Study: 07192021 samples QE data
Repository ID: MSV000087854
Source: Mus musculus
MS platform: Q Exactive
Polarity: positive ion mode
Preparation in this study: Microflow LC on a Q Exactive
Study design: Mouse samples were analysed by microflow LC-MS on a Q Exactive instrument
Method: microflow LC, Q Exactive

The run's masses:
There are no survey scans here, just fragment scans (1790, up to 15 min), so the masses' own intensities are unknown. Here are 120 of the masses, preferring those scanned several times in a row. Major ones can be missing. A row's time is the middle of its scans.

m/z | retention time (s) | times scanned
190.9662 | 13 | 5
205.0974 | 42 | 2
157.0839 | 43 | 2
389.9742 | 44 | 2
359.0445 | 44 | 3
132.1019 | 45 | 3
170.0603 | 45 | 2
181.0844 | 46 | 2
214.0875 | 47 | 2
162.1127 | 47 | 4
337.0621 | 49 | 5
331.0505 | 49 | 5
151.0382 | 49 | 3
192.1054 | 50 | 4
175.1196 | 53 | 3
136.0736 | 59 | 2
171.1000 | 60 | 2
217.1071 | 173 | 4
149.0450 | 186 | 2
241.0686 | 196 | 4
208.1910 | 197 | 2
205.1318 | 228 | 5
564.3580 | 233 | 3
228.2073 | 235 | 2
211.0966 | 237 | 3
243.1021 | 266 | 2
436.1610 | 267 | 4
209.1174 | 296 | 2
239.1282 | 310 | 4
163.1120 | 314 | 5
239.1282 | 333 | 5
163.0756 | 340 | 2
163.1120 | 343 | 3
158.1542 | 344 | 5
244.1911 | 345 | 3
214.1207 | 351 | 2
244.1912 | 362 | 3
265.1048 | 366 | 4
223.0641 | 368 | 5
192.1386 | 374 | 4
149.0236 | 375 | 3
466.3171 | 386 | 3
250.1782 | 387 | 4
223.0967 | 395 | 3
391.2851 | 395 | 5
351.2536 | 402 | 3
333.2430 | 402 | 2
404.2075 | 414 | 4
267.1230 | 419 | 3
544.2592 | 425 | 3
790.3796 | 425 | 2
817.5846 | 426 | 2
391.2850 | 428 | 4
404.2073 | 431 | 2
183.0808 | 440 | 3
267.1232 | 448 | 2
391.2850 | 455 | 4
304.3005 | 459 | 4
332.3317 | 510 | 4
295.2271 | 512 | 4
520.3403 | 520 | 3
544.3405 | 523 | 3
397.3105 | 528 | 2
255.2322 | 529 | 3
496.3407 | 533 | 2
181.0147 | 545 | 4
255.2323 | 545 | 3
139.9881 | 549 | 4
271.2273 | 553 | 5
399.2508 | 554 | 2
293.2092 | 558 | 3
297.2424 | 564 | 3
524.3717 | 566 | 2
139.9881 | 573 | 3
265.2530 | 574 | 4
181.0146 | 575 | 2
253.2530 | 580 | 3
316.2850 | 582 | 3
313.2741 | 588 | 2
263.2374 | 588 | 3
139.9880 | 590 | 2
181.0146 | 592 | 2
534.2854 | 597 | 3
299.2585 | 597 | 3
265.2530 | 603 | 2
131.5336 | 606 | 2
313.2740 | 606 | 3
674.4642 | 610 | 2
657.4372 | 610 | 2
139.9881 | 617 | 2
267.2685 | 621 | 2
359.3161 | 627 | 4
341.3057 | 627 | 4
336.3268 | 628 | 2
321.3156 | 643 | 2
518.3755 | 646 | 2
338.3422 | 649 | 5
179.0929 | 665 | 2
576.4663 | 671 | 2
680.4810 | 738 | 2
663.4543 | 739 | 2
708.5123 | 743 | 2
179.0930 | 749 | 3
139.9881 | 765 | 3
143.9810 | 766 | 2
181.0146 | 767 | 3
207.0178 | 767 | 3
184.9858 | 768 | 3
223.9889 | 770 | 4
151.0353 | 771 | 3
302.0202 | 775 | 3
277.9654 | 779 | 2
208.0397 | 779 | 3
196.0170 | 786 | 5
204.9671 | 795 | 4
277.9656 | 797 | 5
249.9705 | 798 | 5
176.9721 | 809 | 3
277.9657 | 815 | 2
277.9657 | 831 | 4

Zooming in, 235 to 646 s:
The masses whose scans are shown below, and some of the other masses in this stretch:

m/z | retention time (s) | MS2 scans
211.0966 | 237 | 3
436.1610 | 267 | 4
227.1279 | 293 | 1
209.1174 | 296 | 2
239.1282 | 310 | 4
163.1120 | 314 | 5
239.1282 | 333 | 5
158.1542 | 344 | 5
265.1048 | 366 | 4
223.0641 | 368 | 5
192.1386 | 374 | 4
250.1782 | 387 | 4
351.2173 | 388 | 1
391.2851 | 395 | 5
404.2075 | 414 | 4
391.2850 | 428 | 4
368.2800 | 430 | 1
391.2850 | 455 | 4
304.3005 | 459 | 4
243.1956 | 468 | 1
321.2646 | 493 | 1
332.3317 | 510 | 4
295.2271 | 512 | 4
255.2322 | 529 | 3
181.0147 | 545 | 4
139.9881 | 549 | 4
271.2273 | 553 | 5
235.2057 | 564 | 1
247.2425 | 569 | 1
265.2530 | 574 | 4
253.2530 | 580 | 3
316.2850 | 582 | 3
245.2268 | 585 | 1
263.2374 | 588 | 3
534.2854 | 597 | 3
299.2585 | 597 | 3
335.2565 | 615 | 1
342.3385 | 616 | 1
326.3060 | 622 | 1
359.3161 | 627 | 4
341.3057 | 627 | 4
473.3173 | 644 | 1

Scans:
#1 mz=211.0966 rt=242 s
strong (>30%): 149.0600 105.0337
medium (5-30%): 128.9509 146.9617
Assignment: The ion is C11H15O4+. Estimated probability 1.00. Class: Benzene and substituted derivatives.
Assigned peaks: 149.0600: C9H9O2+ loss of C2H6O2; 105.0337: C7H5O+

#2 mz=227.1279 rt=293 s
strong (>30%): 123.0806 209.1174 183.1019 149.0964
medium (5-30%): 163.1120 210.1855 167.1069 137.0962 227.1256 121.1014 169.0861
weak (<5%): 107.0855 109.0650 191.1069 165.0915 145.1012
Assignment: The ion is C12H19O4+. Estimated probability 0.98.
Assigned peaks: 227.1256: C12H19O4+ precursor; 209.1174: C12H17O3+ loss of H2O; 191.1069: C12H15O2+ loss of 2 H2O; 183.1019: C10H15O3+ loss of C2H4O; 169.0861: C9H13O3+ loss of C3H6O; 167.1069: C10H15O2+ loss of C2H4O2; 163.1120: C11H15O+ loss of CH2O2 + H2O; 149.0964: C10H13O+ loss of C2H6O3; 137.0962: C9H13O+ loss of C3H6O3; 123.0806: C8H11O+; 121.1014: C9H13+; 109.0650: C7H9O+; 107.0855: C8H11+

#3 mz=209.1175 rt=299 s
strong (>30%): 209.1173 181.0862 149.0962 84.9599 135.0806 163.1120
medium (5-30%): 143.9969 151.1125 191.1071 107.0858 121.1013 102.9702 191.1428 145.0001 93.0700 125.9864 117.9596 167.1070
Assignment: The ion is C12H17O3+. Estimated probability 0.99.
Assigned peaks: 209.1173: C12H17O3+ precursor; 191.1071: C12H15O2+ loss of H2O; 181.0862: C10H13O3+ loss of C2H4; 167.1070: C10H15O2+ loss of C2H2O; 163.1120: C11H15O+ loss of CH2O2; 151.1125: C10H15O+ loss of C2H2O2; 149.0962: C10H13O+ loss of C2H4O2; 135.0806: C9H11O+ loss of C3H6O2; 121.1013: C9H13+ loss of C3H4O3; 107.0858: C8H11+; 93.0700: C7H9+

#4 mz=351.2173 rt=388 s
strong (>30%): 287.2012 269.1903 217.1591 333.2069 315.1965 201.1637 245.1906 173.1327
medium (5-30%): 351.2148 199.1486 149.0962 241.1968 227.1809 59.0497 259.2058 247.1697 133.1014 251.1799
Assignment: The ion is C20H31O5+. Estimated probability 1.00.
Assigned peaks: 351.2148: C20H31O5+ precursor; 333.2069: C20H29O4+ loss of H2O; 315.1965: C20H27O3+ loss of 2 H2O; 287.2012: C19H27O2+ loss of CH2O2 + H2O; 269.1903: C19H25O+; 259.2058: C18H27O+ loss of C2H4O4; 251.1799: C19H23+; 247.1697: C16H23O2+; 245.1906: C17H25O+; 217.1591: C15H21O+; 201.1637: C15H21+; 199.1486: C15H19+; 173.1327: C13H17+; 149.0962: C10H13O+; 133.1014: C10H13+; 59.0497: C3H7O+

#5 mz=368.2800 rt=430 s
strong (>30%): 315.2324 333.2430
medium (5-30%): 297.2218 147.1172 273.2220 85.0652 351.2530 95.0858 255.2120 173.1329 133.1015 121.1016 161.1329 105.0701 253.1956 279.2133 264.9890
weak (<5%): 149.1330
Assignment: Level 3: related to the [M+NH4]+ ion of Oxandrolone, CC12COC(=O)CC1CCC1C2CCC2(C)C1CCC2(C)O, with +C2H4O (+44.0262 Da). Likely C21H34O4, observed as [M+NH4]+. Treat the relationship as a lead only.
Assigned peaks: 351.2530: C21H35O4+ loss of NH3; 333.2430: C21H33O3+ loss of H2O + NH3; 315.2324: C21H31O2+ loss of 2 H2O + NH3; 297.2218: C21H29O+; 273.2220: C19H29O+; 253.1956: C19H25+; 149.1330: C11H17+; 133.1015: C10H13+; 121.1016: C9H13+; 105.0701: C8H9+; 95.0858: C7H11+

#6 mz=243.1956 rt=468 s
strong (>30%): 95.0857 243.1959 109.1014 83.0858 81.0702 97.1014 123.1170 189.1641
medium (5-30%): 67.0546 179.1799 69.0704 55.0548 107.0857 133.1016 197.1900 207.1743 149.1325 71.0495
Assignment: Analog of FA 18:2;O; mass difference -54.0470, -C4H6. That gives C14H26O3 ([M+H]+). Treat the relationship as a lead only.
Assigned peaks: 243.1959: C14H27O3+ precursor; 207.1743: C14H23O+ loss of 2 H2O; 189.1641: C14H21+ loss of 3 H2O; 149.1325: C11H17+; 133.1016: C10H13+; 123.1170: C9H15+; 109.1014: C8H13+; 107.0857: C8H11+; 97.1014: C7H13+; 95.0857: C7H11+; 83.0858: C6H11+; 81.0702: C6H9+; 71.0495: C4H7O+; 69.0704: C5H9+; 67.0546: C5H7+; 55.0548: C4H7+

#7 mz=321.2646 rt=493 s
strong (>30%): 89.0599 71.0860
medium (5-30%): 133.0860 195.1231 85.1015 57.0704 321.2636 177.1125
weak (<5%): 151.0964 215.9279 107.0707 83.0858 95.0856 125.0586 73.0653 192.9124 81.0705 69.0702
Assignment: Likely formula C17H36O5 ([M+H]+, ion C17H37O5+). Estimated probability 0.97.
Assigned peaks: 321.2636: C17H37O5+ precursor; 195.1231: C8H19O5+; 151.0964: C6H15O4+; 107.0707: C4H11O3+; 85.1015: C6H13+; 71.0860: C5H11+; 57.0704: C4H9+

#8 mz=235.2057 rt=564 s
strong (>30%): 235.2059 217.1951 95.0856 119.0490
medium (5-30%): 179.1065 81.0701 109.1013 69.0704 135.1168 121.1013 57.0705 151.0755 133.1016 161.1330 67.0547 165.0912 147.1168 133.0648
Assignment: The ion is C16H27O+. Estimated probability 0.99.
Assigned peaks: 235.2059: C16H27O+ precursor; 217.1951: C16H25+ loss of H2O; 161.1330: C12H17+ loss of C4H10O; 147.1168: C11H15+ loss of C5H12O; 135.1168: C10H15+; 133.1016: C10H13+; 121.1013: C9H13+; 109.1013: C8H13+; 95.0856: C7H11+; 81.0701: C6H9+; 69.0704: C5H9+; 67.0547: C5H7+; 57.0705: C4H9+

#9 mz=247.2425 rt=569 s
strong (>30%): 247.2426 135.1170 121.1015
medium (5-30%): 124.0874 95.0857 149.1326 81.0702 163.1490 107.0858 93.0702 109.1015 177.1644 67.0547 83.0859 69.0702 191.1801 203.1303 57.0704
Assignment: The ion is C18H31+. Estimated probability 1.00.
Assigned peaks: 247.2426: C18H31+ precursor; 191.1801: C14H23+ loss of C4H8; 177.1644: C13H21+ loss of C5H10; 163.1490: C12H19+ loss of C6H12; 149.1326: C11H17+ loss of C7H14; 135.1170: C10H15+; 121.1015: C9H13+; 109.1015: C8H13+; 107.0858: C8H11+; 95.0857: C7H11+; 93.0702: C7H9+; 83.0859: C6H11+; 81.0702: C6H9+; 69.0702: C5H9+; 67.0547: C5H7+; 57.0704: C4H9+

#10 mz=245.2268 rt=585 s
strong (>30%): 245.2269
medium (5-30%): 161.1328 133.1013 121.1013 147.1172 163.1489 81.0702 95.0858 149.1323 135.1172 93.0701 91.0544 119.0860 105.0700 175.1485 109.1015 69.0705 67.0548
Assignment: The ion is C18H29+. Possibly formed in the source. Estimated probability 1.00.
Assigned peaks: 245.2269: C18H29+ precursor; 175.1485: C13H19+ loss of C5H10; 163.1489: C12H19+ loss of C6H10; 161.1328: C12H17+ loss of C6H12; 149.1323: C11H17+ loss of C7H12; 147.1172: C11H15+ loss of C7H14; 135.1172: C10H15+; 133.1013: C10H13+; 121.1013: C9H13+; 119.0860: C9H11+; 109.1015: C8H13+; 105.0700: C8H9+; 95.0858: C7H11+; 93.0701: C7H9+; 91.0544: C7H7+; 81.0702: C6H9+; 69.0705: C5H9+; 67.0548: C5H7+

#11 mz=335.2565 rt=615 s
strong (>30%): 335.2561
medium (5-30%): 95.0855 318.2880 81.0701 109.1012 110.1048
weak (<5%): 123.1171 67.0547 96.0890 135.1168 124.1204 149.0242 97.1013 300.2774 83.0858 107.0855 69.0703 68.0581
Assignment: The ion is C19H36NaO3+. This ion alone may not settle the call. Estimated probability 0.97.
Assigned peaks: 335.2561: C19H36NaO3+ precursor; 135.1168: C10H15+; 123.1171: C9H15+; 109.1012: C8H13+; 107.0855: C8H11+; 97.1013: C7H13+; 95.0855: C7H11+; 83.0858: C6H11+; 81.0701: C6H9+; 69.0703: C5H9+; 67.0547: C5H7+

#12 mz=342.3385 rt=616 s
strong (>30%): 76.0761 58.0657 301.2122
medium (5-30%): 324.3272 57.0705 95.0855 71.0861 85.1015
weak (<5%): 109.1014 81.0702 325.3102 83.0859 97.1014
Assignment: Likely formula C21H43NO2 ([M+H]+, ion C21H44NO2+). Estimated probability 0.96.
Candidates for C21H43NO2 [M+H]+, with the chance of each: N-(2-hydroxypropyl)octadecanamide, CCCCCCCCCCCCCCCCCC(=O)NCC(C)O (0.48); something else (0.52)
Assigned peaks: 325.3102: C21H41O2+ loss of NH3; 324.3272: C21H42NO+ loss of H2O; 109.1014: C8H13+; 95.0855: C7H11+; 85.1015: C6H13+; 83.0859: C6H11+; 81.0702: C6H9+; 76.0761: C3H10NO+; 71.0861: C5H11+; 58.0657: C3H8N+; 57.0705: C4H9+

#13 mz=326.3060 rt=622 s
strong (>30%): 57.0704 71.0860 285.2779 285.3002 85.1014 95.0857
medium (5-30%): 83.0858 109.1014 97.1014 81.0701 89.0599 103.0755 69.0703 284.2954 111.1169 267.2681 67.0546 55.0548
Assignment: The ion is C20H40NO2+. Estimated probability 0.99.
Assigned peaks: 284.2954: C18H38NO+ loss of C2H2O; 267.2681: C18H35O+ loss of C2H5NO; 111.1169: C8H15+; 109.1014: C8H13+; 103.0755: C5H11O2+; 97.1014: C7H13+; 95.0857: C7H11+; 85.1014: C6H13+; 83.0858: C6H11+; 81.0701: C6H9+; 71.0860: C5H11+; 69.0703: C5H9+; 67.0546: C5H7+; 57.0704: C4H9+; 55.0548: C4H7+

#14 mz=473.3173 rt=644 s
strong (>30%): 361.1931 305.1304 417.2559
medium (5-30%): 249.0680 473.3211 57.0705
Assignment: Likely formula C29H45O3P ([M+H]+, ion C29H46O3P+). Estimated probability 0.92. Class: Benzene and substituted derivatives.
Candidates for C29H45O3P [M+H]+, with the chance of each: CC(C)(C)c1ccc(OP(C)(=O)Oc2ccc(C(C)(C)C)cc2C(C)(C)C)c(C(C)(C)C)c1 (0.25); bis(2,4-ditert-butylphenyl) methyl phosphite, COP(Oc1ccc(C(C)(C)C)cc1C(C)(C)C)Oc1ccc(C(C)(C)C)cc1C(C)(C)C (0.14); Cc1cc(C(C)(C)C)c(OP(O)Oc2ccc(C(C)(C)C)cc2C(C)(C)C)c(C(C)(C)C)c1 (0.11); something else (0.50)
Assigned peaks: 473.3211: C29H46O3P+ precursor; 417.2559: C25H38O3P+ loss of C4H8; 361.1931: C21H30O3P+; 305.1304: C17H22O3P+; 249.0680: C13H14O3P+; 57.0705: C4H9+

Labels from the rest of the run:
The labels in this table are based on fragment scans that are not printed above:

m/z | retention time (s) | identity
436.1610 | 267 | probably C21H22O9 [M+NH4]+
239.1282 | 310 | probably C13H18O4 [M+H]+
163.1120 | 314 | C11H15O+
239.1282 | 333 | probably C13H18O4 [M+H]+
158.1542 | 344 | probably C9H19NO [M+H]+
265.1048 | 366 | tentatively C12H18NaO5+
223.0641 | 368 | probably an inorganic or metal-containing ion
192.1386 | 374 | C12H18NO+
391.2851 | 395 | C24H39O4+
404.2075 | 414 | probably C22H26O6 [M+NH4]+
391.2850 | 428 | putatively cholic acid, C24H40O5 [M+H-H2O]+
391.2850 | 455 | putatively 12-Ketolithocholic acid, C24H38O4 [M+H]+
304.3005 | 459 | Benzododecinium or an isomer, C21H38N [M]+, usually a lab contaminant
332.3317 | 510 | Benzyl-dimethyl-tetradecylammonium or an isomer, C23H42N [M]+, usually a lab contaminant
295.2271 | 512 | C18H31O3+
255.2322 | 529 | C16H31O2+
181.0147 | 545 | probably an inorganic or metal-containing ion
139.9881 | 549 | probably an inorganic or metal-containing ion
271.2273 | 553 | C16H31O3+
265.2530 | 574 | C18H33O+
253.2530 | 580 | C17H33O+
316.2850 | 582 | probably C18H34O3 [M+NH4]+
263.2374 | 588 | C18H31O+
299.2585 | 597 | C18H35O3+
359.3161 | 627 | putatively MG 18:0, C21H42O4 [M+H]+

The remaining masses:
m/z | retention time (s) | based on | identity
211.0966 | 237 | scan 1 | C11H15O4+
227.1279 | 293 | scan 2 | C12H19O4+
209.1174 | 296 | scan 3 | C12H17O3+
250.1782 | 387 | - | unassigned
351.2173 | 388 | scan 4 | C20H31O5+
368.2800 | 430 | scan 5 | probably C21H34O4 [M+NH4]+
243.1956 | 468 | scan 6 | probably C14H26O3 [M+H]+
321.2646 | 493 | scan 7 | probably C17H36O5 [M+H]+
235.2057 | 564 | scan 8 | C16H27O+
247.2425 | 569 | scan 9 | C18H31+
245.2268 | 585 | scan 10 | C18H29+
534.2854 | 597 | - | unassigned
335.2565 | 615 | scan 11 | probably C19H36NaO3+
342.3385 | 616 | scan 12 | probably C21H43NO2 [M+H]+
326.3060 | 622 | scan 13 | C20H40NO2+
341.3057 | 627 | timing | probably [M+H-H2O]+ of the molecule that gives 359.3161 (putatively MG 18:0)
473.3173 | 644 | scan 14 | probably C29H45O3P [M+H]+

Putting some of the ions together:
- At 627 s, 2 masses probably come from one molecule, putatively MG 18:0 (C21H42O4): 359.3161 [M+H]+ and 341.3057 [M+H-H2O]+.